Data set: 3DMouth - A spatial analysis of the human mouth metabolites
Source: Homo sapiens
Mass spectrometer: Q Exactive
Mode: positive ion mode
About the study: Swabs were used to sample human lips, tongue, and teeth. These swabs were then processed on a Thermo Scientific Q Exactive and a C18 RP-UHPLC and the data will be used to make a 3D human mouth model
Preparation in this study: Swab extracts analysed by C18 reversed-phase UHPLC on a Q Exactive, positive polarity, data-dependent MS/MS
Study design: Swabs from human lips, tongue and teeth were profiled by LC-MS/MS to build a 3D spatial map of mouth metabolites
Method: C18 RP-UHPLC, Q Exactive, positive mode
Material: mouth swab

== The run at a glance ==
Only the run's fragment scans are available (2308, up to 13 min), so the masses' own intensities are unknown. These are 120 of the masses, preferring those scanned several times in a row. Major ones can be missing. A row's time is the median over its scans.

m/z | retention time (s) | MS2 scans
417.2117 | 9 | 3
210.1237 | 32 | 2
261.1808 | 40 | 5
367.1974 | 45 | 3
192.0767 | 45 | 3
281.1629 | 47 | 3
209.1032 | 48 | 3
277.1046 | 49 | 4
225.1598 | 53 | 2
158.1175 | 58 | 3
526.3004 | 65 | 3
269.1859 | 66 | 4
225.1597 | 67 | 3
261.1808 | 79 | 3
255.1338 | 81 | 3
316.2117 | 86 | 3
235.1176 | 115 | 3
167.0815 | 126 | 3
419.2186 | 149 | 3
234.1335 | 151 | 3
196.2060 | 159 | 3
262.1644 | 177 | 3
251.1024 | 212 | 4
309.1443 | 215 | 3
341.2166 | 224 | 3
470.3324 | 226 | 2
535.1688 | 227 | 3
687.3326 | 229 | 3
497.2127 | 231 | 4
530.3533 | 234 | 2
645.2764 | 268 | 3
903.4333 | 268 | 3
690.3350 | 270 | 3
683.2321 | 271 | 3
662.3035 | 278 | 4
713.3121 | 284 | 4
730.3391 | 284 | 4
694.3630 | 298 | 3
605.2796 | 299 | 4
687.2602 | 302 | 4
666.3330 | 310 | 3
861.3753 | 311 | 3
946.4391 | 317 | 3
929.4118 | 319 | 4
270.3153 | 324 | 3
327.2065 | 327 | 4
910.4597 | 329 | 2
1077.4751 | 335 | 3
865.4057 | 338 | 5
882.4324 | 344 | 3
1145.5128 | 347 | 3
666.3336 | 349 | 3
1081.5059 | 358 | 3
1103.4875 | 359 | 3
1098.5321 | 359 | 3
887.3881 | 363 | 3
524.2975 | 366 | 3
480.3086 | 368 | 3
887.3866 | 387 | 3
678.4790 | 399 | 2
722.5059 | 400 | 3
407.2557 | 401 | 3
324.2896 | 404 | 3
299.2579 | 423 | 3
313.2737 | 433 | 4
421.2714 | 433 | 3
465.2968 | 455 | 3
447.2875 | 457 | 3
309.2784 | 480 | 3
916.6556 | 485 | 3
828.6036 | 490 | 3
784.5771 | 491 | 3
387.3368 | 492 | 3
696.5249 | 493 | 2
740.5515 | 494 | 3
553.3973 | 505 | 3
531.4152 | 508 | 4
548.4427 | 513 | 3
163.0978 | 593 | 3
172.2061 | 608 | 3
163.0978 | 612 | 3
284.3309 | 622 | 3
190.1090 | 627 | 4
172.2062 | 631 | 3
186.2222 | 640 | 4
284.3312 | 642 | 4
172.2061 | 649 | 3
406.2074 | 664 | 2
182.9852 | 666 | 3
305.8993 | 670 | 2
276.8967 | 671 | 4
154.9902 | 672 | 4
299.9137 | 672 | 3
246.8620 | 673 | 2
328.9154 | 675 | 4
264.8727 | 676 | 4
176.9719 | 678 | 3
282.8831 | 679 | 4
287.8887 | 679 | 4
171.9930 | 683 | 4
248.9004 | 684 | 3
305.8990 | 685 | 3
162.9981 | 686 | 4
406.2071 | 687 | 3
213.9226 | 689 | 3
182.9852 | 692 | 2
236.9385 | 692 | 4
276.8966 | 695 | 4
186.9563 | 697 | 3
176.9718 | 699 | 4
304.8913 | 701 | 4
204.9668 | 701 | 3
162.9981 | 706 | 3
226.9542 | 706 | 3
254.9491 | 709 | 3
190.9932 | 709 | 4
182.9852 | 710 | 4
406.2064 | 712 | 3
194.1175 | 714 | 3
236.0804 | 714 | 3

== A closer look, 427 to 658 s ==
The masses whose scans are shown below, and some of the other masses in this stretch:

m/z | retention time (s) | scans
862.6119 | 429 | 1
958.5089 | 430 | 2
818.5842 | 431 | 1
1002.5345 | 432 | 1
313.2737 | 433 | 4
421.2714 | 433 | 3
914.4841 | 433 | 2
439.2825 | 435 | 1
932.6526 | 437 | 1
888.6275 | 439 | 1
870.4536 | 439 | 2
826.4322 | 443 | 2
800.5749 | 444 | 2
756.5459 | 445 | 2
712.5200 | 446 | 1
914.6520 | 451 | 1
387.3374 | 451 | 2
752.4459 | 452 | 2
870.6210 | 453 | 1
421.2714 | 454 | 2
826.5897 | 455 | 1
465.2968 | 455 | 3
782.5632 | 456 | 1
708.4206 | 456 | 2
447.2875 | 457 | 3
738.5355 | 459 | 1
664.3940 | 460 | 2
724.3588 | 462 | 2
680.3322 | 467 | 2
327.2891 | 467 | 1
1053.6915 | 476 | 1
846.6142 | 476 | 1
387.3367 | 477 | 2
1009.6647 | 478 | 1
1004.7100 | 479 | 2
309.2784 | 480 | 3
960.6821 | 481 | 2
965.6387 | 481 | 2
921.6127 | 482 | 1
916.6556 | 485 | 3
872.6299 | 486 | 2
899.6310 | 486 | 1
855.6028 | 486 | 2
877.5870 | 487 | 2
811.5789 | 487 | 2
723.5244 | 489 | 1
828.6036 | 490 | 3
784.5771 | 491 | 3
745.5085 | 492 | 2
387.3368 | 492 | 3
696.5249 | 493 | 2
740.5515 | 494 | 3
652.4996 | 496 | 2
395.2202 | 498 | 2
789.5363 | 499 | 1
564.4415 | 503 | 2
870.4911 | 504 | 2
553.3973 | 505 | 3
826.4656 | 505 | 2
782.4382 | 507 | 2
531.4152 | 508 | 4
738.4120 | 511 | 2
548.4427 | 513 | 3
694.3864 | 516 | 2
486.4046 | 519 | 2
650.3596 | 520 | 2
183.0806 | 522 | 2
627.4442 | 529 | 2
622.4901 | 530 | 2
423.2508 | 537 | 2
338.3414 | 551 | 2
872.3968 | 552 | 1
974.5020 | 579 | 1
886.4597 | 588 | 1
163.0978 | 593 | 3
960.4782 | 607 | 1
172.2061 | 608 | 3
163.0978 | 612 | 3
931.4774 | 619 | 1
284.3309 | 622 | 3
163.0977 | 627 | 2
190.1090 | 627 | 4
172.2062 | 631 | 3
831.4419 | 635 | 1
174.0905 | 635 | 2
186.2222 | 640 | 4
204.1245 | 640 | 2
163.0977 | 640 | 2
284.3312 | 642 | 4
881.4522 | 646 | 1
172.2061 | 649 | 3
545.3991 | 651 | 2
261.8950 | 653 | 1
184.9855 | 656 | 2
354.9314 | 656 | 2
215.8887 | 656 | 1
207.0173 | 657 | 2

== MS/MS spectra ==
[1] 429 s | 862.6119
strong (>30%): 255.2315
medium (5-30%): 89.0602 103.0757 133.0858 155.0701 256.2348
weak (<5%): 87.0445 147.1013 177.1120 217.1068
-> Likely CCCCCCCCCCCCCC(=O)OCCOCCOCCOCCOCCOCCOCCOCCOCCOCCOCCOCCOCCOCCO or a close isomer (C42H84O16, [M+NH4]+). Confidence 0.76.
Fragment ions: m/z 89.0602 C4H9O2+; m/z 103.0757 C5H11O2+; m/z 133.0858 C6H13O3+; m/z 255.2315 C16H31O2+

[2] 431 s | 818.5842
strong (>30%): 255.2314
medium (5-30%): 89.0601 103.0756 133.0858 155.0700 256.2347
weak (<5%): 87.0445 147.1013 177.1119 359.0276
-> Likely CCCCCCCCCCCCCC(=O)OCCOCCOCCOCCOCCOCCOCCOCCOCCOCCOCCOCCOCCO or a close isomer (C40H80O15, [M+NH4]+). Confidence 0.77. Class: Fatty Acyls.
Fragment ions: m/z 89.0601 C4H9O2+; m/z 103.0756 C5H11O2+; m/z 133.0858 C6H13O3+; m/z 255.2314 C16H31O2+

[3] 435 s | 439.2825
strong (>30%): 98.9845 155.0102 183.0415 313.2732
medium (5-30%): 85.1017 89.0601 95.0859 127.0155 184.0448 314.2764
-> [M+H]+ of C21H43O7P; a weak lead is CCCCCCCCCCCCCCCC(=O)OCC(O)COP(=O)(O)OCC or something close to it. Confidence 0.67.
Fragment ions: m/z 85.1017 C6H13+; m/z 89.0601 C4H9O2+; m/z 95.0859 C7H11+; m/z 98.9845 H4O4P+; m/z 127.0155 C2H8O4P+; m/z 155.0102 C3H8O5P+; m/z 183.0415 C5H12O5P+; m/z 313.2732 C19H37O3+

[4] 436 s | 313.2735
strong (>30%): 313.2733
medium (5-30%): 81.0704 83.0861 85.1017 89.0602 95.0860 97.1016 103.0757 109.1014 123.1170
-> Likely the lipid MG 16:0 (C19H38O4, [M+H-H2O]+). Confidence 0.84.
Fragment ions: m/z 81.0704 C6H9+; m/z 83.0861 C6H11+; m/z 85.1017 C6H13+; m/z 95.0860 C7H11+; m/z 97.1016 C7H13+; m/z 103.0757 C5H11O2+; m/z 109.1014 C8H13+; m/z 123.1170 C9H15+; m/z 313.2733 precursor

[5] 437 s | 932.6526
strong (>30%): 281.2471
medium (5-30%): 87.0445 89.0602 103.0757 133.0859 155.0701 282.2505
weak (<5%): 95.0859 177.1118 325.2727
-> Small ions: 103.0757 C5H11O2+, 89.0602 C4H9O2+, 87.0445 C4H7O2+. Commonly read as 89.0602 (polyethylene glycol unit), though other structures fit. No confident formula. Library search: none.

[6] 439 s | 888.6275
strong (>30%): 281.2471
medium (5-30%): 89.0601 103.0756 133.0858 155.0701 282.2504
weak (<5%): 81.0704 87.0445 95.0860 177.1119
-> Best formula C48H87O11P as [M+NH4]+; not identified further.
Fragment ions: m/z 87.0445 C4H7O2+; m/z 103.0756 C5H11O2+; m/z 281.2471 C18H33O2+

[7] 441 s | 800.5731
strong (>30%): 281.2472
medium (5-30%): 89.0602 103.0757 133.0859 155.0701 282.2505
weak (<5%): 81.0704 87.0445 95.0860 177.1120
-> C40H82NO14+; most likely C40H78O14 as [M+NH4]+. No structure assigned. Confidence 0.88.
Fragment ions: m/z 89.0602 C4H9O2+; m/z 103.0757 C5H11O2+; m/z 133.0859 C6H13O3+; m/z 177.1120 C8H17O4+; m/z 281.2472 C18H33O2+
Possible structures for C40H78O14 [M+NH4]+ (probability): CCCCCCC=CCCCCCCCC(=O)OCCOCCOCCOCCOCCOCCOCCOCCOCCOCCOCCOCCO (in silico) (13%); CCCCCCC(O)CC=CCCCCCCCC(=O)OCCOCCOCCOCCOCCOCCOCCOCCOCCOCCOCCO (in silico) (4%); something else (83%)

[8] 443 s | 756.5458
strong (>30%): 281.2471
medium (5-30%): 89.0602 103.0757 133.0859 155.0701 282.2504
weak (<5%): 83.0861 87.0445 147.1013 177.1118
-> C38H78NO13+; most likely C38H74O13 as [M+NH4]+. No structure assigned. Confidence 0.94.
Fragment ions: m/z 89.0602 C4H9O2+; m/z 103.0757 C5H11O2+; m/z 133.0859 C6H13O3+; m/z 281.2471 C18H33O2+
Possible structures for C38H74O13 [M+NH4]+ (probability): CCCCCCC=CCCCCCCCC(=O)OCCOCCOCCOCCOCCOCCOCCOCCOCCOCCOCCO (in silico) (10%); CCCCCCC(O)CC=CCCCCCCCC(=O)OCCOCCOCCOCCOCCOCCOCCOCCOCCOCCO (in silico) (3%); something else (87%)

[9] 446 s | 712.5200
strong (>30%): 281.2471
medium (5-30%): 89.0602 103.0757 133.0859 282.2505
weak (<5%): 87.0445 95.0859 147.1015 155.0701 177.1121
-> C36H74NO12+; most likely C36H70O12 as [M+NH4]+. No structure assigned. Confidence 0.94.
Fragment ions: m/z 89.0602 C4H9O2+; m/z 103.0757 C5H11O2+; m/z 133.0859 C6H13O3+; m/z 281.2471 C18H33O2+
Possible structures for C36H70O12 [M+NH4]+ (probability): CCCCCCC(O)CC=CCCCCCCCC(=O)OCCOCCOCCOCCOCCOCCOCCOCCOCCO (in silico) (7%); CCCCCCC=CCCCCCCCC(=O)OCCOCCOCCOCCOCCOCCOCCOCCOCCOCCO (in silico) (3%); something else (90%)

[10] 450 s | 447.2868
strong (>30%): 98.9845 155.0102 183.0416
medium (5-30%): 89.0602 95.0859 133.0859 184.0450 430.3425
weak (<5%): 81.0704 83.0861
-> The ion is C23H44O6P+. Another ion of the same compound would help confirm this. Confidence 0.91.
Fragment ions: m/z 81.0704 C6H9+; m/z 83.0861 C6H11+; m/z 95.0859 C7H11+; m/z 98.9845 H4O4P+; m/z 155.0102 C3H8O5P+; m/z 183.0416 C5H12O5P+

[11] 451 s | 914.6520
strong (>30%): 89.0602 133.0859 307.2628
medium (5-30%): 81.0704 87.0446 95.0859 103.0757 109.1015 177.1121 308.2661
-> Small ions: 109.1015 C8H13+, 103.0757 C5H11O2+, 95.0859 C7H11+, 89.0602 C4H9O2+, 87.0446 C4H7O2+, 81.0704 C6H9+. Commonly read as 89.0602 (polyethylene glycol unit), though other structures fit. No confident formula. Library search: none.

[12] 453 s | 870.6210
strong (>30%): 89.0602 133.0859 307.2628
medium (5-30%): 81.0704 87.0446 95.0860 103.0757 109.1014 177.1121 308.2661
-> Small ions: 109.1014 C8H13+, 103.0757 C5H11O2+, 95.0860 C7H11+, 89.0602 C4H9O2+, 87.0446 C4H7O2+, 81.0704 C6H9+. Commonly read as 89.0602 (polyethylene glycol unit), though other structures fit. No confident formula. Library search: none.

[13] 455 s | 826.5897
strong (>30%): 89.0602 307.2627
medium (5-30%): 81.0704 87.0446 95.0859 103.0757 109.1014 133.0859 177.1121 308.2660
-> C42H84NO14+; most likely C42H80O14 as [M+NH4]+. No structure assigned. Confidence 0.77.
Fragment ions: m/z 81.0704 C6H9+; m/z 87.0446 C4H7O2+; m/z 89.0602 C4H9O2+; m/z 95.0859 C7H11+; m/z 103.0757 C5H11O2+; m/z 109.1014 C8H13+; m/z 133.0859 C6H13O3+; m/z 177.1121 C8H17O4+; m/z 307.2627 C20H35O2+
Possible structures for C42H80O14 [M+NH4]+ (probability): CCCCCC=CCC=CCCCCCCCC(=O)OCCOCCOCCOCCOCCOCCOCCOCCOCCOCCOCCOCCO (in silico) (18%); something else (82%)

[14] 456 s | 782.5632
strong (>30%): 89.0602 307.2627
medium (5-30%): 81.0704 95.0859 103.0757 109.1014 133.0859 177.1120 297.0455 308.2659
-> C40H80NO13+; most likely C40H76O13 as [M+NH4]+. No structure assigned. Confidence 0.77.
Fragment ions: m/z 81.0704 C6H9+; m/z 89.0602 C4H9O2+; m/z 95.0859 C7H11+; m/z 103.0757 C5H11O2+; m/z 109.1014 C8H13+; m/z 133.0859 C6H13O3+; m/z 177.1120 C8H17O4+; m/z 297.0455 C9H13O11+; m/z 307.2627 C20H35O2+
Possible structures for C40H76O13 [M+NH4]+ (probability): CCCCCC=CCC=CCCCCCCCC(=O)OCCOCCOCCOCCOCCOCCOCCOCCOCCOCCOCCO (in silico) (20%); something else (80%)

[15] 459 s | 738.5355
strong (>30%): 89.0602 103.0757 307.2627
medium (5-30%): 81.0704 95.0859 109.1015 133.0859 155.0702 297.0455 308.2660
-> [M+NH4]+ of C38H72O12; a weak lead is CCCCCC=CCC=CCCCCCCCC(=O)OCCOCCOCCOCCOCCOCCOCCOCCOCCOCCO or something close to it. Confidence 0.67.
Fragment ions: m/z 81.0704 C6H9+; m/z 89.0602 C4H9O2+; m/z 95.0859 C7H11+; m/z 103.0757 C5H11O2+; m/z 109.1015 C8H13+; m/z 133.0859 C6H13O3+; m/z 297.0455 C9H13O11+; m/z 307.2627 C20H35O2+

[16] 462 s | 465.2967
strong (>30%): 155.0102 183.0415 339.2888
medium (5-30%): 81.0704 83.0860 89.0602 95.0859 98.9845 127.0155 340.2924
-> [M+H]+ of C23H45O7P; a weak lead is CCCCCCCCC=CCCCCCCCC(=O)OCC(O)COP(=O)(O)OCC or something close to it. Confidence 0.51. Class: Glycerophospholipids.
Fragment ions: m/z 81.0704 C6H9+; m/z 83.0860 C6H11+; m/z 89.0602 C4H9O2+; m/z 95.0859 C7H11+; m/z 98.9845 H4O4P+; m/z 127.0155 C2H8O4P+; m/z 155.0102 C3H8O5P+; m/z 183.0415 C5H12O5P+; m/z 339.2888 C21H39O3+

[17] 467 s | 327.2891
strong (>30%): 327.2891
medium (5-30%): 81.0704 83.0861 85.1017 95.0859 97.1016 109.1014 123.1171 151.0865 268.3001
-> Tentatively the lipid MG 17:0 (C20H40O4, [M+H-H2O]+). Confidence 0.60.
Fragment ions: m/z 81.0704 C6H9+; m/z 83.0861 C6H11+; m/z 85.1017 C6H13+; m/z 95.0859 C7H11+; m/z 97.1016 C7H13+; m/z 109.1014 C8H13+; m/z 123.1171 C9H15+; m/z 327.2891 precursor

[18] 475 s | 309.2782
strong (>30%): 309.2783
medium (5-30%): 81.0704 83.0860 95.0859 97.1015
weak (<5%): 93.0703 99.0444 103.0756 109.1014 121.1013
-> The ion is C20H37O2+. Confidence 0.99.
Fragment ions: m/z 81.0704 C6H9+; m/z 83.0860 C6H11+; m/z 93.0703 C7H9+; m/z 95.0859 C7H11+; m/z 97.1015 C7H13+; m/z 99.0444 C5H7O2+; m/z 103.0756 C5H11O2+; m/z 109.1014 C8H13+; m/z 121.1013 C9H13+; m/z 309.2783 precursor

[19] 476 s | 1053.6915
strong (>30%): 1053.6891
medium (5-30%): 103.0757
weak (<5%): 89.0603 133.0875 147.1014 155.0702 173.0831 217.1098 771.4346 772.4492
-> Small ions: 103.0757 C5H11O2+, 89.0603 C4H9O2+. Commonly read as 89.0603 (polyethylene glycol unit), though other structures fit. No confident formula. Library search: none.

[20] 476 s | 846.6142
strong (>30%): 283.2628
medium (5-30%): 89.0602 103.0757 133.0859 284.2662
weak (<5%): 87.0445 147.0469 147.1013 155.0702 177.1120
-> Likely CCCCCCCCCCCCCCCC(=O)OCCOCCOCCOCCOCCOCCOCCOCCOCCOCCOCCOCCOCCO or a close isomer (C42H84O15, [M+NH4]+). Confidence 0.73. Class: Fatty Acyls.
Fragment ions: m/z 89.0602 C4H9O2+; m/z 103.0757 C5H11O2+; m/z 133.0859 C6H13O3+; m/z 283.2628 C18H35O2+

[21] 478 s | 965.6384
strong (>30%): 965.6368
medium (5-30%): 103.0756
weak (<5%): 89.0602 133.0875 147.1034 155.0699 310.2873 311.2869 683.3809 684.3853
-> Small ions: 103.0756 C5H11O2+, 89.0602 C4H9O2+. No confident formula. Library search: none.

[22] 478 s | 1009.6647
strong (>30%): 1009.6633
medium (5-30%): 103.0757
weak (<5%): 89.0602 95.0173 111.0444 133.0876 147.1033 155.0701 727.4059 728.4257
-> Small ions: 111.0444 C6H7O2+, 103.0757 C5H11O2+, 89.0602 C4H9O2+. No confident formula. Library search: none.

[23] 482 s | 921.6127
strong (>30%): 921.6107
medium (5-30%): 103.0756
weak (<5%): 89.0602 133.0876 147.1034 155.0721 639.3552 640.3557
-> Likely CCCCCCCCC=CCCCCCCCC(=O)OCCOCCOCCOCCOCCOCCOCCOCCOCCOCCOCCOCCOCCOCCO or a close isomer (C46H90O16, [M+Na]+). Another ion of the same compound would help confirm this. Confidence 0.70.
Fragment ions: m/z 89.0602 C4H9O2+; m/z 103.0756 C5H11O2+; m/z 639.3552 C28H56NaO14+; m/z 921.6107 precursor

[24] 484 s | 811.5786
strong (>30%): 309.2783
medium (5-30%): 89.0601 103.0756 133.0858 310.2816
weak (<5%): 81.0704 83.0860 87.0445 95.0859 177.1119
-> [M+H]+ of C42H82O14; a weak lead is CCCCCCCCC=CCCCCCCCC(=O)OCCOCCOCCOCCOCCOCCOCCOCCOCCOCCOCCOCCO or something close to it. Confidence 0.63.
Fragment ions: m/z 89.0601 C4H9O2+; m/z 103.0756 C5H11O2+; m/z 133.0858 C6H13O3+; m/z 309.2783 C20H37O2+

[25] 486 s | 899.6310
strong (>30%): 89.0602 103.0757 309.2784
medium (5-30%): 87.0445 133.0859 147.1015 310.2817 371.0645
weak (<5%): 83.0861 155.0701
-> Appears at about the same time as scan 23, and together they fit one molecule, C46H90O16, as [M+Na]+ there and [M+H]+ here. That would make the ion C46H91O16+.
Fragment ions: m/z 87.0445 C4H7O2+; m/z 89.0602 C4H9O2+; m/z 103.0757 C5H11O2+; m/z 133.0859 C6H13O3+; m/z 147.1015 C7H15O3+; m/z 309.2784 C20H37O2+

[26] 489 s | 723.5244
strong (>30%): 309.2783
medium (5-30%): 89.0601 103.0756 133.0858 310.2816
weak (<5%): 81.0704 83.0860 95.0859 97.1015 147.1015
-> The ion is C38H75O12+. Confidence 0.97. Class: Fatty Acyls.
Fragment ions: m/z 89.0601 C4H9O2+; m/z 103.0756 C5H11O2+; m/z 133.0858 C6H13O3+; m/z 309.2783 C20H37O2+

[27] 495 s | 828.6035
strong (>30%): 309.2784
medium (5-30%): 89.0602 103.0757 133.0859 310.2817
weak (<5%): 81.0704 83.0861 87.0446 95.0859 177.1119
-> Elutes with scan 24, and the two masses fit one molecule, C42H82O14, as [M+H]+ there and [M+NH4]+ here. [M+NH4]+ of C42H82O14; a weak lead is CCCCCCCCC=CCCCCCCCC(=O)OCCOCCOCCOCCOCCOCCOCCOCCOCCOCCOCCOCCO or something close to it. Confidence 0.68.
Fragment ions: m/z 89.0602 C4H9O2+; m/z 103.0757 C5H11O2+; m/z 133.0859 C6H13O3+; m/z 177.1119 C8H17O4+; m/z 309.2784 C20H37O2+

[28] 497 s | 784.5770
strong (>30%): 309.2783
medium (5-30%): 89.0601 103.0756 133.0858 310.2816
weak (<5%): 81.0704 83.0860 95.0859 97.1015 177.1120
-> C40H82NO13+; most likely C40H78O13 as [M+NH4]+. No structure assigned. Confidence 0.80.
Fragment ions: m/z 89.0601 C4H9O2+; m/z 103.0756 C5H11O2+; m/z 133.0858 C6H13O3+; m/z 309.2783 C20H37O2+
Possible structures for C40H78O13 [M+NH4]+ (probability): CCCCCCCCC=CCCCCCCCC(=O)OCCOCCOCCOCCOCCOCCOCCOCCOCCOCCOCCO (in silico) (11%); something else (89%)

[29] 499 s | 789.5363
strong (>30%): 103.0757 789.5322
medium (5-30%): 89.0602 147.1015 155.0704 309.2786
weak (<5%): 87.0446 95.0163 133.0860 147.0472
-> Ion formula probably C40H78NaO13+. Another ion of the same compound would help confirm this. Confidence 0.69.
Fragment ions: m/z 87.0446 C4H7O2+; m/z 89.0602 C4H9O2+; m/z 103.0757 C5H11O2+; m/z 133.0860 C6H13O3+; m/z 147.1015 C7H15O3+; m/z 789.5322 precursor

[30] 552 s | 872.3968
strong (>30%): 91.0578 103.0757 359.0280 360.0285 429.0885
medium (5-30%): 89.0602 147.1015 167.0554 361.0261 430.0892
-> Small ions: 103.0757 C5H11O2+, 89.0602 C4H9O2+. No confident formula. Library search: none.

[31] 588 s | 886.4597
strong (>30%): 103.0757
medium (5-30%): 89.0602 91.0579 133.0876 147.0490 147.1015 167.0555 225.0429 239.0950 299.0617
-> Small ions: 103.0757 C5H11O2+, 89.0602 C4H9O2+. No confident formula. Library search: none.

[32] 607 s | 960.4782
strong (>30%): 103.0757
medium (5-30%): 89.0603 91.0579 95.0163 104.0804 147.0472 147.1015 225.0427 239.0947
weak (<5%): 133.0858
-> Small ions: 103.0757 C5H11O2+, 89.0603 C4H9O2+. No confident formula. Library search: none.

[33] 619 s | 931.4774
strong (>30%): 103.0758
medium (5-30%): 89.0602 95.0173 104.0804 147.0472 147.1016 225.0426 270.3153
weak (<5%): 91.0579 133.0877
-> Small ions: 103.0758 C5H11O2+, 89.0602 C4H9O2+. No confident formula. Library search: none.

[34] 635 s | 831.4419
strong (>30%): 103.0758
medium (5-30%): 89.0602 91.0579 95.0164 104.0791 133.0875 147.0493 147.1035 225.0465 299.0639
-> Small ions: 103.0758 C5H11O2+, 89.0602 C4H9O2+. No confident formula. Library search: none.

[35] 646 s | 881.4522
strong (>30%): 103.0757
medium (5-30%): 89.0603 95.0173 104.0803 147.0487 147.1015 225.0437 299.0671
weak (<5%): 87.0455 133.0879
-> Small ions: 103.0757 C5H11O2+, 89.0603 C4H9O2+. No confident formula. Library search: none.

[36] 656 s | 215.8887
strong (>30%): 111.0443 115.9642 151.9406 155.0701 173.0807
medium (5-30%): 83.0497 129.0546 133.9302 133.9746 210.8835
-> No confident formula. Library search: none.

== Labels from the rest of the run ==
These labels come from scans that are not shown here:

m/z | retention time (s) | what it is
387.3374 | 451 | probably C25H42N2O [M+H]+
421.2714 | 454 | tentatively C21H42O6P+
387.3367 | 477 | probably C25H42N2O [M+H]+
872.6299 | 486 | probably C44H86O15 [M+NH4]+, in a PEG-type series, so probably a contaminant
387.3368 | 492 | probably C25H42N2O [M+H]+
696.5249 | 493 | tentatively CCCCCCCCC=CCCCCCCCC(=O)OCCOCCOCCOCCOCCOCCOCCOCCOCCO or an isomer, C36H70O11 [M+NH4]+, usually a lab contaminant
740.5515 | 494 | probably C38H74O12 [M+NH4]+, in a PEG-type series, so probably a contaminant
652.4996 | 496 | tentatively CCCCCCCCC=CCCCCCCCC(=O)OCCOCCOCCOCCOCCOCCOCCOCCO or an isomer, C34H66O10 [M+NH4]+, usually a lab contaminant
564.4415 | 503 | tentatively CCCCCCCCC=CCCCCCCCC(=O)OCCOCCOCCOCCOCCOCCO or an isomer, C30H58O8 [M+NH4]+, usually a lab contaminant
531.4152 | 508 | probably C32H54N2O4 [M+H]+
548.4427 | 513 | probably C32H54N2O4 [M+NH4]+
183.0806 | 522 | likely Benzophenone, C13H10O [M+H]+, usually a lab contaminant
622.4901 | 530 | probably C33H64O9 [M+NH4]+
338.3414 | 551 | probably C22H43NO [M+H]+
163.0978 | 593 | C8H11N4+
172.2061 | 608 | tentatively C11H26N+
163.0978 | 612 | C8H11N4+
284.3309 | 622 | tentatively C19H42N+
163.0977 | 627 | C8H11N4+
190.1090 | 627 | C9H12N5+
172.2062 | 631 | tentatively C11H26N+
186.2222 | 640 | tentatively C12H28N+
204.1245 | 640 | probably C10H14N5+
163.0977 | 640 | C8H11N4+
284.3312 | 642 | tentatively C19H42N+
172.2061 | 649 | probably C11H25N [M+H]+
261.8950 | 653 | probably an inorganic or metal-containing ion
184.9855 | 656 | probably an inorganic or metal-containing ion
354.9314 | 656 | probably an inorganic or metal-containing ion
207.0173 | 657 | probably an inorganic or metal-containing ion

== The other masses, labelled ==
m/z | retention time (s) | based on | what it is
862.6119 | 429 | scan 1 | likely CCCCCCCCCCCCCC(=O)OCCOCCOCCOCCOCCOCCOCCOCCOCCOCCOCCOCCOCCOCCO or an isomer, C42H84O16 [M+NH4]+, usually a lab contaminant
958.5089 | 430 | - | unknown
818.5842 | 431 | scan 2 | likely CCCCCCCCCCCCCC(=O)OCCOCCOCCOCCOCCOCCOCCOCCOCCOCCOCCOCCOCCO or an isomer, C40H80O15 [M+NH4]+, usually a lab contaminant
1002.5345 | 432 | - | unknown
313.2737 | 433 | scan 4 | likely MG 16:0, C19H38O4 [M+H-H2O]+
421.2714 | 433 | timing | probably [M+H-H2O]+ of the molecule that gives 439.2825 (tentatively CCCCCCCCCCCCCCCC(=O)OCC(O)COP(=O)(O)OCC or an isomer)
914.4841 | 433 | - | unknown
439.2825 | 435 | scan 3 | tentatively CCCCCCCCCCCCCCCC(=O)OCC(O)COP(=O)(O)OCC or an isomer, C21H43O7P [M+H]+
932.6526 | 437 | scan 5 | unknown
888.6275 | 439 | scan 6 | probably C48H87O11P [M+NH4]+
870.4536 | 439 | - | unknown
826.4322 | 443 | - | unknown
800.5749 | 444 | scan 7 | probably C40H78O14 [M+NH4]+
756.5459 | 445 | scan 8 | probably C38H74O13 [M+NH4]+
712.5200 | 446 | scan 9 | probably C36H70O12 [M+NH4]+
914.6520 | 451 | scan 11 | unknown
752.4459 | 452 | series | probably an ethoxylated polymer, in a series with steps of C2H4O
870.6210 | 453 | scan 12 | unknown
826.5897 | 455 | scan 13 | probably C42H80O14 [M+NH4]+
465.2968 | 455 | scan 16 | tentatively CCCCCCCCC=CCCCCCCCC(=O)OCC(O)COP(=O)(O)OCC or an isomer, C23H45O7P [M+H]+
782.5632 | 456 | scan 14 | probably C40H76O13 [M+NH4]+
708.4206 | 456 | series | probably an ethoxylated polymer, in a series with steps of C2H4O
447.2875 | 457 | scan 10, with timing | probably [M+H-H2O]+ of the molecule that gives 465.2968 (tentatively CCCCCCCCC=CCCCCCCCC(=O)OCC(O)COP(=O)(O)OCC or an isomer)
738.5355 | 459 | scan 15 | tentatively CCCCCC=CCC=CCCCCCCCC(=O)OCCOCCOCCOCCOCCOCCOCCOCCOCCOCCO or an isomer, C38H72O12 [M+NH4]+, usually a lab contaminant
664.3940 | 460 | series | probably an ethoxylated polymer, in a series with steps of C2H4O
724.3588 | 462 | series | probably an ethoxylated polymer, in a series with steps of C2H4O
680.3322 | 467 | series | probably an ethoxylated polymer, in a series with steps of C2H4O
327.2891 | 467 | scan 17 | tentatively MG 17:0, C20H40O4 [M+H-H2O]+
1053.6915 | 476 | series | probably an ethoxylated polymer, in a series with steps of C2H4O
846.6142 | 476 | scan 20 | likely CCCCCCCCCCCCCCCC(=O)OCCOCCOCCOCCOCCOCCOCCOCCOCCOCCOCCOCCOCCO or an isomer, C42H84O15 [M+NH4]+, usually a lab contaminant
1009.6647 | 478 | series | probably an ethoxylated polymer, in a series with steps of C2H4O
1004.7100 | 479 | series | probably an ethoxylated polymer, in a series with steps of C2H4O
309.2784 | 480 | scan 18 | C20H37O2+
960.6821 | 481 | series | probably an ethoxylated polymer, in a series with steps of C2H4O
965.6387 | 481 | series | probably an ethoxylated polymer, in a series with steps of C2H4O
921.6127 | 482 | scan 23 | likely CCCCCCCCC=CCCCCCCCC(=O)OCCOCCOCCOCCOCCOCCOCCOCCOCCOCCOCCOCCOCCOCCO or an isomer, C46H90O16 [M+Na]+, usually a lab contaminant
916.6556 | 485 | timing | probably [M+NH4]+ of the molecule that gives 921.6127 (C46H90O16), usually a lab contaminant
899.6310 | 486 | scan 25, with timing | probably [M+H]+ of the molecule that gives 921.6127 (C46H90O16), usually a lab contaminant
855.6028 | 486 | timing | probably [M+H]+ of the molecule that gives 872.6299 (C44H86O15), in a PEG-type series, so probably a contaminant
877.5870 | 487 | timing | probably [M+Na]+ of the molecule that gives 872.6299 (C44H86O15), in a PEG-type series, so probably a contaminant
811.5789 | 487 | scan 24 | tentatively CCCCCCCCC=CCCCCCCCC(=O)OCCOCCOCCOCCOCCOCCOCCOCCOCCOCCOCCOCCO or an isomer, C42H82O14 [M+H]+, usually a lab contaminant
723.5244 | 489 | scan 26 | C38H75O12+
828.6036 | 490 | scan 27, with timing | probably [M+NH4]+ of the molecule that gives 811.5789 (C42H82O14), usually a lab contaminant
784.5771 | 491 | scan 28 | probably C40H78O13 [M+NH4]+, in a PEG-type series, so probably a contaminant
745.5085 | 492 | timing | probably [M+Na]+ of the molecule that gives 740.5515 (C38H74O12), in a PEG-type series, so probably a contaminant
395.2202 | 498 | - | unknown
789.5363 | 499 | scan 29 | tentatively C40H78NaO13+
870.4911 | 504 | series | probably an ethoxylated polymer, in a series with steps of C2H4O
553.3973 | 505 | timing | probably [M+Na]+ of the molecule that gives 531.4152 (C32H54N2O4)
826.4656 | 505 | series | probably an ethoxylated polymer, in a series with steps of C2H4O
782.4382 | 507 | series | probably an ethoxylated polymer, in a series with steps of C2H4O
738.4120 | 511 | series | probably an ethoxylated polymer, in a series with steps of C2H4O
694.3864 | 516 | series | probably an ethoxylated polymer, in a series with steps of C2H4O
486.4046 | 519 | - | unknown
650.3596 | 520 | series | probably an ethoxylated polymer, in a series with steps of C2H4O
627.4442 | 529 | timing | probably [M+Na]+ of the molecule that gives 622.4901 (C33H64O9)
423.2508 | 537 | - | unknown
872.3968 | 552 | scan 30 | unknown
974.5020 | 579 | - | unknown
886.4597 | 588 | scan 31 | unknown
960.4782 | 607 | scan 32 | unknown
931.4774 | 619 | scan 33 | unknown
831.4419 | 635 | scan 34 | unknown
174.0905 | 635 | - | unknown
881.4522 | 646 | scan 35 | unknown
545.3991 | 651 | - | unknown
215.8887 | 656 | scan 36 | unknown

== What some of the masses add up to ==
- At 435 s, 2 masses probably come from one molecule, tentatively CCCCCCCCCCCCCCCC(=O)OCC(O)COP(=O)(O)OCC or an isomer (C21H43O7P): 439.2825 [M+H]+ and 421.2714 [M+H-H2O]+.
- At 455 s, 2 masses probably come from one molecule, tentatively CCCCCCCCC=CCCCCCCCC(=O)OCC(O)COP(=O)(O)OCC or an isomer (C23H45O7P): 465.2968 [M+H]+ and 447.2875 [M+H-H2O]+.
- At 482 s, 3 masses probably come from one molecule, likely CCCCCCCCC=CCCCCCCCC(=O)OCCOCCOCCOCCOCCOCCOCCOCCOCCOCCOCCOCCOCCOCCO or an isomer (C46H90O16), usually a lab contaminant: 921.6127 [M+Na]+, 899.6310 [M+H]+ and 916.6556 [M+NH4]+.
- At 486 s, 3 masses probably come from one molecule, C44H86O15, in a PEG-type series, so probably a contaminant: 872.6299 [M+NH4]+, 855.6028 [M+H]+ and 877.5870 [M+Na]+.
- At 487 s, 2 masses probably come from one molecule, tentatively CCCCCCCCC=CCCCCCCCC(=O)OCCOCCOCCOCCOCCOCCOCCOCCOCCOCCOCCOCCO or an isomer (C42H82O14), usually a lab contaminant: 811.5789 [M+H]+ and 828.6036 [M+NH4]+.
- At 494 s, 2 masses probably come from one molecule, C38H74O12, in a PEG-type series, so probably a contaminant: 740.5515 [M+NH4]+ and 745.5085 [M+Na]+.
- At 508 s, 2 masses probably come from one molecule, C32H54N2O4: 531.4152 [M+H]+ and 553.3973 [M+Na]+.
- At 530 s, 2 masses probably come from one molecule, C33H64O9: 622.4901 [M+NH4]+ and 627.4442 [M+Na]+.